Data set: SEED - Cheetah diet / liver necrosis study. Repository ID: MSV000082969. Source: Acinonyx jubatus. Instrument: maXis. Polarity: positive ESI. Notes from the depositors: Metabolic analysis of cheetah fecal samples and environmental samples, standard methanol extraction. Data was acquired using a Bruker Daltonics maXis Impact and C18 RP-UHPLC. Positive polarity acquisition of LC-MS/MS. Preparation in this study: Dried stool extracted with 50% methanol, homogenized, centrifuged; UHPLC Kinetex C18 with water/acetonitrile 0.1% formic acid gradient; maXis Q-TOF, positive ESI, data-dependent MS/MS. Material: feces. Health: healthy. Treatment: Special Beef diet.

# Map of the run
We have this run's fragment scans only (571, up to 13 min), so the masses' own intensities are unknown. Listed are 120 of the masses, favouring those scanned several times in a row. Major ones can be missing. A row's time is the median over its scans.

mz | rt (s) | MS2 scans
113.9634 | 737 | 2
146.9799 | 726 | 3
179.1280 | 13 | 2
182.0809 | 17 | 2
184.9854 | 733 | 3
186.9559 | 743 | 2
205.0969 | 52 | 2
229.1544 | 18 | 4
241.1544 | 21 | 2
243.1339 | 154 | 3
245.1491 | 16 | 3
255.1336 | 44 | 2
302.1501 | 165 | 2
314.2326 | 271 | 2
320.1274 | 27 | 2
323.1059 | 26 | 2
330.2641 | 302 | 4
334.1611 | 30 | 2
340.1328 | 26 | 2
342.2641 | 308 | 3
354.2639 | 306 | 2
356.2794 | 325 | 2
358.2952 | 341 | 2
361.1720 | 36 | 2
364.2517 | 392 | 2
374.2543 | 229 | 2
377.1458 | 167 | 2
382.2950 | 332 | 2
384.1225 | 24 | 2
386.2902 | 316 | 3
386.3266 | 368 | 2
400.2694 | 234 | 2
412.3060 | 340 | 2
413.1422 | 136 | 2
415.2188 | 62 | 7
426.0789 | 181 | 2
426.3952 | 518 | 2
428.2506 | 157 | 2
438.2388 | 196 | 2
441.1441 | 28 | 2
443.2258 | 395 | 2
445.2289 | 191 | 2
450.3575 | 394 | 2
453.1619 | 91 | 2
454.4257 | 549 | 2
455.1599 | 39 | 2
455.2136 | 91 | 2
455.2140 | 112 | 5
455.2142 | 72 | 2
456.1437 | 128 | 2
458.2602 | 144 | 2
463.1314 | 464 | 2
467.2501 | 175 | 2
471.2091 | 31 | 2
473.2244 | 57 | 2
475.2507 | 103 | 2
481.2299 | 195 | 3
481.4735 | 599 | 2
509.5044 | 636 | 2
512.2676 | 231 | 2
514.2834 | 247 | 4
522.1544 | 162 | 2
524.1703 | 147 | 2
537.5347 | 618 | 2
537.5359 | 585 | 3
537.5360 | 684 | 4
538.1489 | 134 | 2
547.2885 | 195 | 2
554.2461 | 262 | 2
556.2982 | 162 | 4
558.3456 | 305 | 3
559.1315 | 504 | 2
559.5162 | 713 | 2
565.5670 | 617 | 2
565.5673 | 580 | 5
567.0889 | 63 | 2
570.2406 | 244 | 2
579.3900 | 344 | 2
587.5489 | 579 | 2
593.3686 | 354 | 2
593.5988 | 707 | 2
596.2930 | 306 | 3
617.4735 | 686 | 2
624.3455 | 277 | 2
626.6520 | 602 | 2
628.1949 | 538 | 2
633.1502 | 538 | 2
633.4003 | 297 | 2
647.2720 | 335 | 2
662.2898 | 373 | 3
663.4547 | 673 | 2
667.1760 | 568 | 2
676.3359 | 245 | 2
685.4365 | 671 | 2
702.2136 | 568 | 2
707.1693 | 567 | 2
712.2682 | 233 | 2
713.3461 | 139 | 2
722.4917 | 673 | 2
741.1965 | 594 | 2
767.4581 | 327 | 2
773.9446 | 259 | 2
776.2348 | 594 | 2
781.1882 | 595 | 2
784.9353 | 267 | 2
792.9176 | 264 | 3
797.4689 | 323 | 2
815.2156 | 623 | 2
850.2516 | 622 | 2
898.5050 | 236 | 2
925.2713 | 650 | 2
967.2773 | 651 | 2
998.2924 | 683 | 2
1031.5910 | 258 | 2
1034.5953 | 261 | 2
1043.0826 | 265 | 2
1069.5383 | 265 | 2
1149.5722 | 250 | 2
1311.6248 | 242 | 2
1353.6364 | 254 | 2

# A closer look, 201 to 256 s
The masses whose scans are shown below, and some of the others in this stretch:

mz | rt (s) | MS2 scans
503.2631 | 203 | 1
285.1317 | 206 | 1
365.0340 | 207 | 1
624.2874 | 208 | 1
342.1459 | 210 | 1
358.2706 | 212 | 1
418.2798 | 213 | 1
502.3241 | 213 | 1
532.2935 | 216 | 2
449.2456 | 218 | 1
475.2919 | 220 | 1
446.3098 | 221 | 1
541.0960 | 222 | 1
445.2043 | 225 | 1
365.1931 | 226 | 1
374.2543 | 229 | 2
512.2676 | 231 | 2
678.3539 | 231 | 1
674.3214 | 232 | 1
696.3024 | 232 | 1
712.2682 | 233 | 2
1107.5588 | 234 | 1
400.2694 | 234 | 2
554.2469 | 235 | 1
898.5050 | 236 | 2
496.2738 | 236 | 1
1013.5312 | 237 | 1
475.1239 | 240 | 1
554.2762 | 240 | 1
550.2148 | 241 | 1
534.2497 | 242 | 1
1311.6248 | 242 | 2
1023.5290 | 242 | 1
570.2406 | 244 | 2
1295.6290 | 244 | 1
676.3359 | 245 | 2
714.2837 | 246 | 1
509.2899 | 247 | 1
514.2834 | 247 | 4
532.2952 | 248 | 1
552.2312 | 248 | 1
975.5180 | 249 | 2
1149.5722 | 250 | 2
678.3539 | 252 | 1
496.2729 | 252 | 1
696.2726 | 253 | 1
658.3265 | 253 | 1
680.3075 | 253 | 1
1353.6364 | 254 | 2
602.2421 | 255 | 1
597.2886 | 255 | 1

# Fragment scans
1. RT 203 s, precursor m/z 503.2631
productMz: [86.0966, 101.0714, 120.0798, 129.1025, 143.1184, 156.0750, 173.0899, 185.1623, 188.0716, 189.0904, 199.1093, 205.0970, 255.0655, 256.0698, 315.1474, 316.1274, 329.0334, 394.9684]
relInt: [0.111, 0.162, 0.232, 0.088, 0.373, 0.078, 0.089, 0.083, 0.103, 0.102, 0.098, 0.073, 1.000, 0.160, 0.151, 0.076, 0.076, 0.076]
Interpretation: Low-mass fragments fit 129.1025 C6H13N2O+, 86.0966 C5H12N+. No formula scored well. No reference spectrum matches.

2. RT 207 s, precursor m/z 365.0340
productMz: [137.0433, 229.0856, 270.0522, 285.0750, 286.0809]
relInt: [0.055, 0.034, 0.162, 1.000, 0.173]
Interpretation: Formula candidates: C16H15O6P2+ 0.19. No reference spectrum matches.

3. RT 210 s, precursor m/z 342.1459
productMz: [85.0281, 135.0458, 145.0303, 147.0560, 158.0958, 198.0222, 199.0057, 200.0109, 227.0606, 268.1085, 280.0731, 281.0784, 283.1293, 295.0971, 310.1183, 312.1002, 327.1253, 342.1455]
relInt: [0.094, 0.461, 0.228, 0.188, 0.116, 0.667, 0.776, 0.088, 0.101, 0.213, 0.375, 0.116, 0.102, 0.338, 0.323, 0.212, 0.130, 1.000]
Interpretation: Mass differences fit CH4O to 310.1183. Low-mass fragments fit 158.0958 C11H12N+, 85.0281 C4H5O2+. No formula scored well. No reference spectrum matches.

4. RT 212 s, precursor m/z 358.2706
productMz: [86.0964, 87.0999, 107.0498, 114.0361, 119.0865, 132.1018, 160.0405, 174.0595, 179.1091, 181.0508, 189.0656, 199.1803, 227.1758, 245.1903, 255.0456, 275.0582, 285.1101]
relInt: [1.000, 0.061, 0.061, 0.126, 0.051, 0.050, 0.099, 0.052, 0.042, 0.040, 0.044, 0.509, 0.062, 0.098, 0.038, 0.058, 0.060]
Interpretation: Ion C18H36N3O4+, likely [M+H]+ of C18H35N3O4; structure open.
Fragment ions: 245.1903 C17H25O+; 227.1758 C12H23N2O2+; 199.1803 C11H23N2O+; 132.1018 C6H14NO2+; 107.0498 C7H7O+; 86.0964 C5H12N+
Candidates for C18H35N3O4 [M+H]+, with the chance of each: Leu-leu-leu, CC(C)CC(N)C(=O)NC(CC(C)C)C(=O)NC(CC(C)C)C(=O)O: 15%; Ile-Ile-Ile, CCC(C)C(N)C(=O)NC(C(=O)NC(C(=O)O)C(C)CC)C(C)CC: 4%; not listed: 81%

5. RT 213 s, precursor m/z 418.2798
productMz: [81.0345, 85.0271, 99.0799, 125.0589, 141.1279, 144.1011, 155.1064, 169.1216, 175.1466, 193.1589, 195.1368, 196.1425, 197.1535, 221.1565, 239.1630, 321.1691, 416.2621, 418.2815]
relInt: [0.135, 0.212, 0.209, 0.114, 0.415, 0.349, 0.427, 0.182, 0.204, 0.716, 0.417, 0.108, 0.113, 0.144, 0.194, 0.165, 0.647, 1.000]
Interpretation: Ion C21H40NO7+, likely [M+H]+ of C21H39NO7; structure open.
Fragment ions: 418.2815 C21H40NO7+ precursor; 239.1630 C14H23O3+; 197.1535 C12H21O2+; 195.1368 C12H19O2+; 193.1589 C13H21O+; 169.1216 C10H17O2+; 155.1064 C9H15O2+; 144.1011 C7H14NO2+; 141.1279 C9H17O+; 125.0589 C7H9O2+; 99.0799 C6H11O+

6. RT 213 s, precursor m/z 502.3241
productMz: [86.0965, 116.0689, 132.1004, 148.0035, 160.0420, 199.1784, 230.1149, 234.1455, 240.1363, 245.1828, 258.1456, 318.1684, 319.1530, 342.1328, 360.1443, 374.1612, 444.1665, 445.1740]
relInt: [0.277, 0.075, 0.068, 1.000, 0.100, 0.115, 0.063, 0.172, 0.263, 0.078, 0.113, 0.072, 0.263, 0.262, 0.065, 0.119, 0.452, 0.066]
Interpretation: Ion C23H44N5O7+, likely [M+H]+ of C23H43N5O7; structure open. This scan alone may not settle the call.
Fragment ions: 86.0965 C5H12N+

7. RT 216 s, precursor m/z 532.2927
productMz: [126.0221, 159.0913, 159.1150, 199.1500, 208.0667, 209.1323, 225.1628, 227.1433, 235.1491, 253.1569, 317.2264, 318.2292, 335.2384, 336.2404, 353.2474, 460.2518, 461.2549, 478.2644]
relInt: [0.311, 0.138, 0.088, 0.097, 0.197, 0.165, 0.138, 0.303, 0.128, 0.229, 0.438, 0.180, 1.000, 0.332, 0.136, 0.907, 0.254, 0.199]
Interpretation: Ion C26H46NO8S+, likely [M+H]+ of C26H45NO8S; structure open.

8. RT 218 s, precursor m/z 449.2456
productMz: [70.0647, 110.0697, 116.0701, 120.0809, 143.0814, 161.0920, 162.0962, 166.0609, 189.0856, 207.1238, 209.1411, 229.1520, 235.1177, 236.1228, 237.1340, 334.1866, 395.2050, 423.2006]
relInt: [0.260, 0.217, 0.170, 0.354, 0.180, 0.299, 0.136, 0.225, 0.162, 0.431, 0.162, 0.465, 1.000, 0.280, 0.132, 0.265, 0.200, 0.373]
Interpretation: Probably not a sample metabolite as such: magnesium adduct ion, MgC17H37N4O8+.

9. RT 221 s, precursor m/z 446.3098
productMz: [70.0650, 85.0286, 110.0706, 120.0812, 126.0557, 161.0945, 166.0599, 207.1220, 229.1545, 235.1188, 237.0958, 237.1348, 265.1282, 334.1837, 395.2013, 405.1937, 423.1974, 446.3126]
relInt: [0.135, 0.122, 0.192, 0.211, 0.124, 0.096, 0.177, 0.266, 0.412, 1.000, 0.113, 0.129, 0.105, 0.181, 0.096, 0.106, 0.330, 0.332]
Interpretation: Best ion formula, uncertain: C23H44NO7+. This scan alone may not settle the call.

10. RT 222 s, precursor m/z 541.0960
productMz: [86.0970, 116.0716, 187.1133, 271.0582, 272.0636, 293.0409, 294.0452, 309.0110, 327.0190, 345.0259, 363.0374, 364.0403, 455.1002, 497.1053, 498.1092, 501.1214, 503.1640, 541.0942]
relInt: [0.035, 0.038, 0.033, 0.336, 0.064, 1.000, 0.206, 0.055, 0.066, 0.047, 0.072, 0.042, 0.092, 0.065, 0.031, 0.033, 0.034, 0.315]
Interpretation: Likely Malonylgenistin, O=C(O)CC(=O)OCC1OC(Oc2cc(O)c3c(=O)c(-c4ccc(O)cc4)coc3c2)C(O)C(O)C1O or a close isomer (C24H22O13, [M+Na]+).
Fragment ions: 541.0942 C24H22NaO13+ precursor; 497.1053 C23H22NaO11+ (CO2 lost); 327.0190 C9H11O13+; 293.0409 C15H10NaO5+; 271.0582 C13H12NaO5+
Candidates for C24H22O13 [M+Na]+, with the chance of each: Malonylgenistin, O=C(O)CC(=O)OCC1OC(Oc2cc(O)c3c(=O)c(-c4ccc(O)cc4)coc3c2)C(O)C(O)C1O: 23%; O=C(O)CC(=O)OCC1OC(Oc2cc(O)c3c(=O)cc(-c4ccc(O)cc4)oc3c2)C(O)C(O)C1O: 16%; not listed: 61%

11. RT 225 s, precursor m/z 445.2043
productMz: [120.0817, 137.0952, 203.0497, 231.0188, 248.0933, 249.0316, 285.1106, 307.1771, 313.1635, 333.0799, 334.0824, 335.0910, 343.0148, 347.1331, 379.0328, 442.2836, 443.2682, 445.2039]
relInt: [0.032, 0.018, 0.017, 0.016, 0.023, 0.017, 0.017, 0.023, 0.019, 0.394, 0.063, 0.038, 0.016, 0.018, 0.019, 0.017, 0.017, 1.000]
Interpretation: Tentatively 1-Octen-3-yl primeveroside, C=CC(CCCCC)OC1OC(COC2OCC(O)C(O)C2O)C(O)C(O)C1O or a related isomer (C19H34O10, [M+Na]+). This scan alone may not settle the call.
Fragment ions: 445.2039 C19H34NaO10+ precursor; 347.1331 C15H23O9+; 333.0799 C11H18NaO10+; 313.1635 C16H25O6+; 137.0952 C9H13O+
Candidates for C19H34O10 [M+Na]+, with the chance of each: 1-Octen-3-yl primeveroside, C=CC(CCCCC)OC1OC(COC2OCC(O)C(O)C2O)C(O)C(O)C1O: 31%; not listed: 69%

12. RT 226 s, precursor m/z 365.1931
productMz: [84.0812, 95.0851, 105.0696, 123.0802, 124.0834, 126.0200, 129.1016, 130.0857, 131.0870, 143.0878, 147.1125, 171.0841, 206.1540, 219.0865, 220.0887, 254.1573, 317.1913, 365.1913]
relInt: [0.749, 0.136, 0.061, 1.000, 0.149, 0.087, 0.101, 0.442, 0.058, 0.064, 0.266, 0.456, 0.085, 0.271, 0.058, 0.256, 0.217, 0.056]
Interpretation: Ion C16H33N2O3S2+, likely [M+H]+ of C16H32N2O3S2; structure open.
Fragment ions: 365.1913 C16H33N2O3S2+ precursor; 254.1573 C14H24NOS+; 219.0865 C10H19OS2+; 206.1540 C13H20NO+; 171.0841 C9H15OS+; 147.1125 C6H15N2O2+; 143.0878 C8H15S+; 130.0857 C6H12NO2+; 129.1016 C6H13N2O+; 123.0802 C8H11O+; 105.0696 C8H9+; 95.0851 C7H11+; 84.0812 C5H10N+
Candidates for C16H32N2O3S2 [M+H]+, with the chance of each: CSCCC(CCCCC(=O)NCCCCC(N)C(=O)O)SC (in silico): 18%; not listed: 82%

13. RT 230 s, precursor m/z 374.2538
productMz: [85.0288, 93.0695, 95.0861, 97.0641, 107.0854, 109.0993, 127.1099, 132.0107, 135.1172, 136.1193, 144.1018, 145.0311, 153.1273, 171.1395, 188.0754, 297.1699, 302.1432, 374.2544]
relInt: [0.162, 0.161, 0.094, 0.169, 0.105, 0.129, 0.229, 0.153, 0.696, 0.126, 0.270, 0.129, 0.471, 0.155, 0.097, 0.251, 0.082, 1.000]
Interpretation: Ion C19H36NO6+, likely [M+H]+ of C19H35NO6; structure open.
Fragment ions: 374.2544 C19H36NO6+ precursor; 297.1699 C16H25O5+; 153.1273 C10H17O+; 144.1018 C7H14NO2+; 135.1172 C10H15+; 107.0854 C8H11+; 97.0641 C6H9O+; 95.0861 C7H11+; 93.0695 C7H9+; 85.0288 C4H5O2+
Candidates for C19H35NO6 [M+H]+, with the chance of each: CCCCCC(O)C1CCC(CC(=O)OC(CC(=O)[O-])C[N+](C)(C)C)O1 (in silico): 12%; not listed: 88%

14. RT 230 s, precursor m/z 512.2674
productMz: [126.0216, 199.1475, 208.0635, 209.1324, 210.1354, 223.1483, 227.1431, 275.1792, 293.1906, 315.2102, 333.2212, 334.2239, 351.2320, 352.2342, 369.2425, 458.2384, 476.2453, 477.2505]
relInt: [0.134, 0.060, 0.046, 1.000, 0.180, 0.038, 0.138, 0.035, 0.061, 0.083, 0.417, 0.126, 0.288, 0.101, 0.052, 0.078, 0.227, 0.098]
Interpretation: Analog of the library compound (CC(CCC(=O)NCCS(=O)(=O)O)C1CCC2C3C(O)CC4CC(=O)CCC4(C)C3CC(O)C12C); mass difference -2.0157, -H2. Ion C26H42NO7S+, neutral C26H41NO7S. Treat the relationship as a lead only.
Fragment ions: 476.2453 C26H38NO5S+ (2 H2O lost); 351.2320 C24H31O2+; 333.2212 C24H29O+; 315.2102 C24H27+; 275.1792 C21H23+; 227.1431 C16H19O+; 223.1483 C17H19+; 209.1324 C16H17+; 208.0635 C7H14NO4S+; 199.1475 C15H19+; 126.0216 C2H8NO3S+

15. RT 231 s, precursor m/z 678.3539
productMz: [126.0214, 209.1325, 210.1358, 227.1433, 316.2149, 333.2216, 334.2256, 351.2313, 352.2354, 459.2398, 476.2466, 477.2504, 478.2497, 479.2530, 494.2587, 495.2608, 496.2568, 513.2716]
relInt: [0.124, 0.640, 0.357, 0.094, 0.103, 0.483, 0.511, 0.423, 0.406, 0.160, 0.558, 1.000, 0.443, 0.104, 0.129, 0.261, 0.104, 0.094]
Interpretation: Best ion formula, uncertain: C32H56NO12S+. This scan alone may not settle the call.
Fragment ions: 513.2716 C23H45O10S+; 496.2568 C22H42NO9S+; 495.2608 C23H43O9S+; 494.2587 C22H40NO11+; 477.2504 C23H41O8S+; 459.2398 C23H39O7S+; 351.2313 C24H31O2+; 333.2216 C24H29O+; 227.1433 C16H19O+; 209.1325 C16H17+; 126.0214 C2H8NO3S+
Candidates for C32H55NO12S [M+H]+, with the chance of each: CC(CCC(=O)NCCS(=O)(=O)O)C1CCC2C3C(O)CC4CC(OC5OC(CO)C(O)C(O)C5O)CCC4(C)C3CC(O)C12C: 27%; not listed: 73%

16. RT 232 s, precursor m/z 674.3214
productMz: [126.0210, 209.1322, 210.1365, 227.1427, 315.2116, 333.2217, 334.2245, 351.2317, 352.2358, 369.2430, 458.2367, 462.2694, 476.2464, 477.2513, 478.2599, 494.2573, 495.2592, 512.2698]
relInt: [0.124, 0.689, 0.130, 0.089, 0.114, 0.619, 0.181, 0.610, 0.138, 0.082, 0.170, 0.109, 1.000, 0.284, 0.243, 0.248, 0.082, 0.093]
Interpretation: Best ion formula, uncertain: C32H52NO12S+.
Fragment ions: 512.2698 C22H42NO12+; 494.2573 C26H40NO6S+; 476.2464 C26H38NO5S+; 462.2694 C22H40NO9+; 458.2367 C22H36NO9+; 369.2430 C24H33O3+; 351.2317 C24H31O2+; 333.2217 C24H29O+; 227.1427 C16H19O+; 209.1322 C16H17+; 126.0210 C2H8NO3S+
Candidates for C32H51NO12S [M+H]+, with the chance of each: CC(CCC(=O)NCCS(=O)(=O)O)C1CCC2C3C(O)CC4=CC(=O)CCC4(C)C3CC(OC3OC(CO)C(O)C(O)C3O)C12C (in silico): 8%; CC(CCC(=O)NCCS(=O)(=O)O)C1CCC2C3C(OC4OC(CO)C(O)C(O)C4O)CC4=CC(=O)CCC4(C)C3CC(O)C12C (in silico): 4%; not listed: 88%

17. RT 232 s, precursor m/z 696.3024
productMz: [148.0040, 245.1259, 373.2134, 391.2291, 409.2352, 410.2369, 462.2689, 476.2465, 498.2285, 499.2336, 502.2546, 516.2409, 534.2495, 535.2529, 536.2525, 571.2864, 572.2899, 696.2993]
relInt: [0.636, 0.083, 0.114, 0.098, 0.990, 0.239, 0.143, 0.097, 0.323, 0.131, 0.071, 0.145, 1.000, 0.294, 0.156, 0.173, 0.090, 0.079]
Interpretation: Best ion formula, uncertain: C32H51NNaO12S+.
Fragment ions: 696.2993 C32H51NNaO12S+ precursor; 572.2899 C28H46NO9S+; 571.2864 C30H44NaO9+; 534.2495 C26H41NNaO7S+; 516.2409 C22H39NNaO11+; 498.2285 C26H37NNaO5S+; 462.2689 C22H40NO9+; 409.2352 C24H34NaO4+; 148.0040 C2H7NNaO3S+
Candidates for C32H51NO12S [M+Na]+, with the chance of each: CC(CCC(=O)NCCS(=O)(=O)O)C1CCC2C3C(O)CC4=CC(=O)CCC4(C)C3CC(OC3OC(CO)C(O)C(O)C3O)C12C (in silico): 12%; CC(CCC(=O)NCCS(=O)(=O)O)C1CCC2C3C(OC4OC(CO)C(O)C(O)C4O)CC4=CC(=O)CCC4(C)C3CC(O)C12C (in silico): 3%; not listed: 85%

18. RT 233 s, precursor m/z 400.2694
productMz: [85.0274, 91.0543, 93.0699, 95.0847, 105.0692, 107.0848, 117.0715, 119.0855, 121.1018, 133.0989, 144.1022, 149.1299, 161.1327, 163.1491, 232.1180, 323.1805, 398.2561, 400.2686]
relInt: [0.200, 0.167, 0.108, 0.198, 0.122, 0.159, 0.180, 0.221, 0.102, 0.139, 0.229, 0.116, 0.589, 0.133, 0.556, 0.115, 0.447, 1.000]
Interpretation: A weak lead: CAR 14:2;O2, C21H37NO6, [M+H]+.
Fragment ions: 400.2686 C21H38NO6+ precursor; 232.1180 C10H18NO5+; 161.1327 C12H17+; 144.1022 C7H14NO2+; 121.1018 C9H13+; 119.0855 C9H11+; 107.0848 C8H11+; 105.0692 C8H9+; 95.0847 C7H11+; 93.0699 C7H9+; 91.0543 C7H7+; 85.0274 C4H5O2+

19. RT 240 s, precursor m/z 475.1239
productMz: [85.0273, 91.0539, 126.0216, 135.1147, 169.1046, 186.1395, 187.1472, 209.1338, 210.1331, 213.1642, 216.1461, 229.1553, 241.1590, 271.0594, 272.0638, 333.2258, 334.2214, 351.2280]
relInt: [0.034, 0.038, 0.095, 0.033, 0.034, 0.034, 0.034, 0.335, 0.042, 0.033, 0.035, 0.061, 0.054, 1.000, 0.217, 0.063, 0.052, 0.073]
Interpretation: Best ion formula, uncertain: C23H23O11+.
Fragment ions: 271.0594 C15H11O5+
Candidates, with the chance of each: Acetylgenistin, CC(=O)OCC1OC(Oc2cc(O)c3c(=O)c(-c4ccc(O)cc4)coc3c2)C(O)C(O)C1O as [M+H]+: 10%; Pelargonidin 3-(6''-acetylglucoside), CC(=O)OCC1OC(Oc2cc3c(O)cc(O)cc3[o+]c2-c2ccc(O)cc2)C(O)C(O)C1O as [M]+: 4%; not listed: 86%

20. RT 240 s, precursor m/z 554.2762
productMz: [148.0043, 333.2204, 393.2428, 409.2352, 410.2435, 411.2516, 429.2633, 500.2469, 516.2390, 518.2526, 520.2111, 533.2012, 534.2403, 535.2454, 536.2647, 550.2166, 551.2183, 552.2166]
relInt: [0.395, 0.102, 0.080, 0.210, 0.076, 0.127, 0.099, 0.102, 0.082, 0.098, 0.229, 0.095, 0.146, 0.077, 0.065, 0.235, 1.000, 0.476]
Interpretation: Ion C26H45NNaO8S+, likely [M+Na]+ of C26H45NO8S; structure open. Some main peaks are unassigned, so the spectrum may be mixed.

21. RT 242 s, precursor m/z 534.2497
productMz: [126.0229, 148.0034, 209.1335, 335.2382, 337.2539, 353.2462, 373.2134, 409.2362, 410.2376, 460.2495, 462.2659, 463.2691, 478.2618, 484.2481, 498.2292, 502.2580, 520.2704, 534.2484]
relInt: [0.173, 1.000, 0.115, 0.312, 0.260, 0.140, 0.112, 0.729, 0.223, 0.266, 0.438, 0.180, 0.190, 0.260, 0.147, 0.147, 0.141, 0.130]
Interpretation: Ion C26H41NNaO7S+, likely [M+Na]+ of C26H41NO7S; structure open.
Fragment ions: 534.2484 C26H41NNaO7S+ precursor; 460.2495 C24H39NNaO4S+ (C2H2O3 lost); 353.2462 C24H33O2+; 335.2382 C19H36NaOS+; 209.1335 C11H22NaS+

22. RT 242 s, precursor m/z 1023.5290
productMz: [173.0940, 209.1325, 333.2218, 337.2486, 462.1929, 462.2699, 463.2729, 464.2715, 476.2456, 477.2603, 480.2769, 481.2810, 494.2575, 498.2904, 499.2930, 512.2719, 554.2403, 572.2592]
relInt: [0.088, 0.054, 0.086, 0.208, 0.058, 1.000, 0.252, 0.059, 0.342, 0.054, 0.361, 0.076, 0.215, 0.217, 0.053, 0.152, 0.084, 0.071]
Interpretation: The ion is C52H83N2O14S2+. This ion alone may not settle the call.
Fragment ions: 480.2769 C26H42NO5S+; 476.2456 C26H38NO5S+; 337.2486 C19H33N2O3+; 333.2218 C24H29O+

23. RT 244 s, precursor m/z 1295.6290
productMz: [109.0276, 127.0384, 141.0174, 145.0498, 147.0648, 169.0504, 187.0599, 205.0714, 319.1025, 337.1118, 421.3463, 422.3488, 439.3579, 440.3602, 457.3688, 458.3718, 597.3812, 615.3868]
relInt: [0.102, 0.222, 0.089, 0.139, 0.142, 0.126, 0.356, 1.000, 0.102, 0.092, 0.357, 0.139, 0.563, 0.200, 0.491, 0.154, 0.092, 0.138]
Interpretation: Ion C61H99O29+, likely [M+H]+ of C61H98O29; structure open.
Fragment ions: 439.3579 C30H47O2+; 421.3463 C30H45O+; 337.1118 C13H21O10+; 319.1025 C13H19O9+; 205.0714 C8H13O6+; 187.0599 C8H11O5+; 147.0648 C6H11O4+; 145.0498 C6H9O4+; 141.0174 C6H5O4+; 127.0384 C6H7O3+; 109.0276 C6H5O2+

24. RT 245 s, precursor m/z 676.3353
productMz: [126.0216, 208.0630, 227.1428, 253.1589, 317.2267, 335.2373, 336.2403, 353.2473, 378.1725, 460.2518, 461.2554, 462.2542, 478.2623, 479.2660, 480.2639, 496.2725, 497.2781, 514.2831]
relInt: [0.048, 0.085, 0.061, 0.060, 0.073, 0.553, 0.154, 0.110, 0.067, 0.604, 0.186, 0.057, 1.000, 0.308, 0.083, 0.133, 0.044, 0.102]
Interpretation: Ion C32H54NO12S+, likely [M+H]+ of C32H53NO12S; structure open. Class: Steroids and steroid derivatives.
Fragment ions: 514.2831 C26H44NO7S+; 496.2725 C26H42NO6S+; 478.2623 C26H40NO5S+; 378.1725 C20H28NO4S+; 353.2473 C24H33O2+; 335.2373 C24H31O+; 317.2267 C24H29+; 253.1589 C18H21O+; 227.1428 C16H19O+; 208.0630 C7H14NO4S+; 126.0216 C2H8NO3S+

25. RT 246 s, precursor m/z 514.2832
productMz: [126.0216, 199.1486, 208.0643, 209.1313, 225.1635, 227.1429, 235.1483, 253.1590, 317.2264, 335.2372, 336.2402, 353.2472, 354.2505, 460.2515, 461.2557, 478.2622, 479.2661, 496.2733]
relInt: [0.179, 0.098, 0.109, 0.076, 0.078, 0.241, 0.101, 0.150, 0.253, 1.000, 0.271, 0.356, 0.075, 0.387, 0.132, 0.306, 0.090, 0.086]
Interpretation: Likely 7-oxo-taurodeoxycholate, CC(CCC(=O)NCCS(=O)(=O)O)C1CCC2C3C(=O)CC4CC(O)CCC4(C)C3CC(O)C12C (C26H43NO7S, [M+H]+). Class: Steroids and steroid derivatives.
Fragment ions: 496.2733 C26H42NO6S+ (H2O lost); 478.2622 C26H40NO5S+ (2 H2O lost); 460.2515 C26H38NO4S+ (3 H2O lost); 353.2472 C24H33O2+; 335.2372 C24H31O+; 317.2264 C24H29+; 253.1590 C18H21O+; 235.1483 C18H19+; 227.1429 C16H19O+; 225.1635 C17H21+; 209.1313 C16H17+; 208.0643 C7H14NO4S+ from *C(C)CCC(=O)NCCS(=O)(=O)O; 199.1486 C15H19+; 126.0216 C2H8NO3S+
Candidates for C26H43NO7S [M+H]+, with the chance of each: 7-oxo-taurodeoxycholate, CC(CCC(=O)NCCS(=O)(=O)O)C1CCC2C3C(=O)CC4CC(O)CCC4(C)C3CC(O)C12C: 70%; not listed: 30%

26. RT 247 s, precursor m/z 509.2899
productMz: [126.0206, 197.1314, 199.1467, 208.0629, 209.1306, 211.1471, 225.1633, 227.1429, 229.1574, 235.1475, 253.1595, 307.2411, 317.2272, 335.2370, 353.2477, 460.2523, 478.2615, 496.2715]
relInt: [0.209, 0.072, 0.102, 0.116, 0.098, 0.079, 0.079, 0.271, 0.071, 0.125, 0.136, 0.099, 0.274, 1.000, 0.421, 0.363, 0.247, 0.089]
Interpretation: Best ion formula, uncertain: C23H45N2O8S+. This scan alone may not settle the call.

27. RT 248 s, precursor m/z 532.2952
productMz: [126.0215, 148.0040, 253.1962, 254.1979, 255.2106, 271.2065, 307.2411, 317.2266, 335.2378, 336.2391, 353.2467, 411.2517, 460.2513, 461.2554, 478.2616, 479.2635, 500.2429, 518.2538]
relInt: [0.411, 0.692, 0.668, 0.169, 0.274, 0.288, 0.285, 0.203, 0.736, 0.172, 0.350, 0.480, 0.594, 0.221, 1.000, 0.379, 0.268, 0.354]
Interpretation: Best ion formula, uncertain: C26H46NO8S+.
Fragment ions: 500.2429 C25H40O8S+•; 478.2616 C26H40NO5S+ (3 H2O lost); 460.2513 C26H38NO4S+; 353.2467 C24H33O2+; 317.2266 C24H29+; 307.2411 C23H31+; 255.2106 C19H27+; 126.0215 C2H8NO3S+

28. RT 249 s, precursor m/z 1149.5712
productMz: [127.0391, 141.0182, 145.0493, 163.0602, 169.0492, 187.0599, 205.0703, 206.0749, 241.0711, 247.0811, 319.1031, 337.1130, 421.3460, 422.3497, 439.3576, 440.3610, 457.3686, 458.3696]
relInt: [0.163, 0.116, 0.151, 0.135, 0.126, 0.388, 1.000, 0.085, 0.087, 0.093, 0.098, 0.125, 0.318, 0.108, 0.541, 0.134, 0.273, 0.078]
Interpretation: Tentatively CC(=O)OC1C(OC2OC(C)C(O)C(O)C2O)C(C)(C)CC2C3=CCC4C5(C)CCC(OC6OC(C(=O)O)C(O)C(OC7OC(CO)C(O)C7O)C6OC6OC(CO)C(O)C(O)C6O)C(C)(C)C5CCC4(C)C3(C)CC(O)C21CO or a related isomer (C55H88O25, [M+H]+).
Fragment ions: 457.3686 C30H49O3+; 439.3576 C30H47O2+; 421.3460 C30H45O+; 337.1130 C13H21O10+; 247.0811 C10H15O7+; 241.0711 C11H13O6+; 205.0703 C8H13O6+; 187.0599 C8H11O5+; 169.0492 C8H9O4+; 163.0602 C6H11O5+; 145.0493 C6H9O4+; 141.0182 C6H5O4+; 127.0391 C6H7O3+

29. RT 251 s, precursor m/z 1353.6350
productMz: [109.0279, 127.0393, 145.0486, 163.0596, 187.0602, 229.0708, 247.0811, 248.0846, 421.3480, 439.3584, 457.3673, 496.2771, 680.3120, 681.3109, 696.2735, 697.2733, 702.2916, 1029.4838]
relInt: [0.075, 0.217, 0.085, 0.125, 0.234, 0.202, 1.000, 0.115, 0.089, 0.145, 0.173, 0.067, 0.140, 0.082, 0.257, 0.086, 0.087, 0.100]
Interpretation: Ion C63H101O31+, likely [M+H]+ of C63H100O31; structure open. Class: Organooxygen compounds.
Fragment ions: 457.3673 C30H49O3+; 247.0811 C10H15O7+; 229.0708 C10H13O6+; 187.0602 C8H11O5+; 163.0596 C6H11O5+; 145.0486 C6H9O4+; 127.0393 C6H7O3+; 109.0279 C6H5O2+
Candidates for C63H100O31 [M+H]+, with the chance of each: CC(=O)OCC1OC(OC2C(O)COC(OC3C(O)C(C)(C)CC4C5=CCC6C7(C)CCC(OC8OC(C(=O)O)C(O)C(O)C8OC8OC(CO)C(O)C(O)C8OC8OC(CO)C(O)C(O)C8O)C(C)(CO)C7CCC6(C)C5(C)CCC43C)C2O)C(O)C(OC(C)=O)C1O (in silico): 10%; CC(=O)OCC1OC(OC2C(O)COC(OC3C(O)C(C)(C)CC4C5=CCC6C7(C)CCC(OC8OC(C(=O)O)C(O)C(O)C8OC8OC(CO)C(O)C(O)C8OC8OC(CO)C(O)C(O)C8O)C(C)(CO)C7CCC6(C)C5(C)CCC43C)C2O)C(O)C(O)C1OC(C)=O (in silico): 6%; not listed: 84%

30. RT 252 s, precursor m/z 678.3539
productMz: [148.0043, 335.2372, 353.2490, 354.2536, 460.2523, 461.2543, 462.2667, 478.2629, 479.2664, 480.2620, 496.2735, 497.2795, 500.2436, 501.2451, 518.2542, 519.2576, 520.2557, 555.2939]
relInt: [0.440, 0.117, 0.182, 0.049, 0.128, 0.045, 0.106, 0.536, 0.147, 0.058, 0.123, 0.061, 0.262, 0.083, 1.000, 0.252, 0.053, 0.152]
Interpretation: Best ion formula, uncertain: C32H56NO12S+. This scan alone may not settle the call.
Fragment ions: 520.2557 C24H42NO9S+; 518.2542 C25H42O9S+•; 500.2436 C25H40O8S+•; 480.2620 C22H42NO8S+; 478.2629 C22H40NO10+; 460.2523 C22H38NO9+; 335.2372 C24H31O+
Candidates for C32H55NO12S [M+H]+, with the chance of each: CC(CCC(=O)NCCS(=O)(=O)O)C1CCC2C3C(O)CC4CC(OC5OC(CO)C(O)C(O)C5O)CCC4(C)C3CC(O)C12C: 23%; not listed: 77%

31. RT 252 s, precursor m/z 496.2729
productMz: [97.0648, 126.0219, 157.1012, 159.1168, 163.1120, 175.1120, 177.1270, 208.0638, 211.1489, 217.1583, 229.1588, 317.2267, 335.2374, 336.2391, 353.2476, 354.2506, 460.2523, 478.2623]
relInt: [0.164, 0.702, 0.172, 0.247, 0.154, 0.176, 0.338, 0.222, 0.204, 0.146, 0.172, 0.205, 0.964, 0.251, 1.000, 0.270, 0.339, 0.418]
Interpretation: Ion C26H42NO6S+, likely [M+H]+ of C26H41NO6S; structure open.
Fragment ions: 478.2623 C26H40NO5S+ (H2O lost); 460.2523 C26H38NO4S+ (2 H2O lost); 353.2476 C24H33O2+; 335.2374 C24H31O+; 317.2267 C24H29+; 229.1588 C16H21O+; 217.1583 C15H21O+; 211.1489 C16H19+; 208.0638 C7H14NO4S+; 177.1270 C12H17O+; 175.1120 C12H15O+; 163.1120 C11H15O+; 159.1168 C12H15+; 157.1012 C12H13+; 126.0219 C2H8NO3S+; 97.0648 C6H9O+
Candidates for C26H41NO6S [M+H]+, with the chance of each: CC(CCC(=O)NCCS(=O)(=O)O)C1CCC2C3CCC4CC(=O)CCC4(C)C3=CC(O)C12C (in silico): 10%; CC(CCC(=O)NCCS(=O)(=O)O)C1CCC2C3C(=O)C=C4CC(O)CCC4(C)C3CCC12C (in silico): 4%; CC(CCC(=O)NCCS(=O)(=O)O)C1CCC2C3=C(C(=O)CC21C)C1(C)CCC(O)CC1CC3 (in silico): 4%; not listed: 82%

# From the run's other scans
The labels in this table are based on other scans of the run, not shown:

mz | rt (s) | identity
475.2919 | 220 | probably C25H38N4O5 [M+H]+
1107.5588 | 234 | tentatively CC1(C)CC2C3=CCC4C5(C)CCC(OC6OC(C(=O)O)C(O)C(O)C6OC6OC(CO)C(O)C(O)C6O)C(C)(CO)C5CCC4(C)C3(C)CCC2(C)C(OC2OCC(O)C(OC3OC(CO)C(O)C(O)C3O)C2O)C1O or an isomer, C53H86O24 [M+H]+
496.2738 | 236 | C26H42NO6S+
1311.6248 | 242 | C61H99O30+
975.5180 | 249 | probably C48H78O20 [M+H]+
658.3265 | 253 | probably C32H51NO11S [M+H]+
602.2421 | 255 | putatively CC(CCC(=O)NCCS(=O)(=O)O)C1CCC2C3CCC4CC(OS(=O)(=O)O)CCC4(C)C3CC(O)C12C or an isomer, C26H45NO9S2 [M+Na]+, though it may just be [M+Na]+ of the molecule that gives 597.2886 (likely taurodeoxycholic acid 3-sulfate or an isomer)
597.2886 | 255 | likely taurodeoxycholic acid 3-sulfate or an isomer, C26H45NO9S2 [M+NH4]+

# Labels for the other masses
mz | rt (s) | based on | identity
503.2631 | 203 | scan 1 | not assigned
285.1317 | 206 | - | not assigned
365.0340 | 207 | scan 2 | not assigned
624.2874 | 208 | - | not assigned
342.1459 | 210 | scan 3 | not assigned
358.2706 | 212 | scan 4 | probably C18H35N3O4 [M+H]+
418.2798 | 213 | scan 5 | probably C21H39NO7 [M+H]+
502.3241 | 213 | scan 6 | probably C23H43N5O7 [M+H]+
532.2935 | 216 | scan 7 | probably C26H45NO8S [M+H]+
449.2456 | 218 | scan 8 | probably a magnesium adduct ion
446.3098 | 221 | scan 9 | tentatively C23H44NO7+
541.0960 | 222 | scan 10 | likely Malonylgenistin or an isomer, C24H22O13 [M+Na]+
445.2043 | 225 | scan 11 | tentatively 1-Octen-3-yl primeveroside or an isomer, C19H34O10 [M+Na]+
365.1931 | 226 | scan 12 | probably C16H32N2O3S2 [M+H]+
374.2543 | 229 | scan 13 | probably C19H35NO6 [M+H]+
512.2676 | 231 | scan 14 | C26H42NO7S+
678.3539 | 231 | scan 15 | tentatively C32H56NO12S+
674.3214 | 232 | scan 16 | tentatively C32H52NO12S+
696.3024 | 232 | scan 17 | tentatively C32H51NNaO12S+
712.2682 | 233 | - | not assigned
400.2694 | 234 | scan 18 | tentatively CAR 14:2;O2, C21H37NO6 [M+H]+
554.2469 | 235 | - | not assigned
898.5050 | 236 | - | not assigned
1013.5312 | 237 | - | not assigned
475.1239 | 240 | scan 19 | tentatively C23H23O11+
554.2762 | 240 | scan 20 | probably C26H45NO8S [M+Na]+ (the spectrum may be mixed)
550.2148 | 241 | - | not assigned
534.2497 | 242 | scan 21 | probably C26H41NO7S [M+Na]+
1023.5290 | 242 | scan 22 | probably C52H83N2O14S2+
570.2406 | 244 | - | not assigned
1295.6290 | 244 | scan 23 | probably C61H98O29 [M+H]+
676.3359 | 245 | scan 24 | probably C32H53NO12S [M+H]+
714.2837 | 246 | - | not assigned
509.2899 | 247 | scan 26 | tentatively C23H45N2O8S+
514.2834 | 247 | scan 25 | likely 7-oxo-taurodeoxycholate, C26H43NO7S [M+H]+
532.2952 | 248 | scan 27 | tentatively C26H46NO8S+
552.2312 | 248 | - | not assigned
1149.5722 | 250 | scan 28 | tentatively CC(=O)OC1C(OC2OC(C)C(O)C(O)C2O)C(C)(C)CC2C3=CCC4C5(C)CCC(OC6OC(C(=O)O)C(O)C(OC7OC(CO)C(O)C7O)C6OC6OC(CO)C(O)C(O)C6O)C(C)(C)C5CCC4(C)C3(C)CC(O)C21CO or an isomer, C55H88O25 [M+H]+
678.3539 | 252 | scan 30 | tentatively C32H56NO12S+
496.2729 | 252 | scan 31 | probably C26H41NO6S [M+H]+
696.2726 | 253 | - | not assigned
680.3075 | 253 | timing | probably [M+Na]+ of the molecule that gives 658.3265 (C32H51NO11S)
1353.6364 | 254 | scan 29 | probably C63H100O31 [M+H]+

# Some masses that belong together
- At 253 s, 2 masses probably come from one molecule, C32H51NO11S: 658.3265 [M+H]+ and 680.3075 [M+Na]+.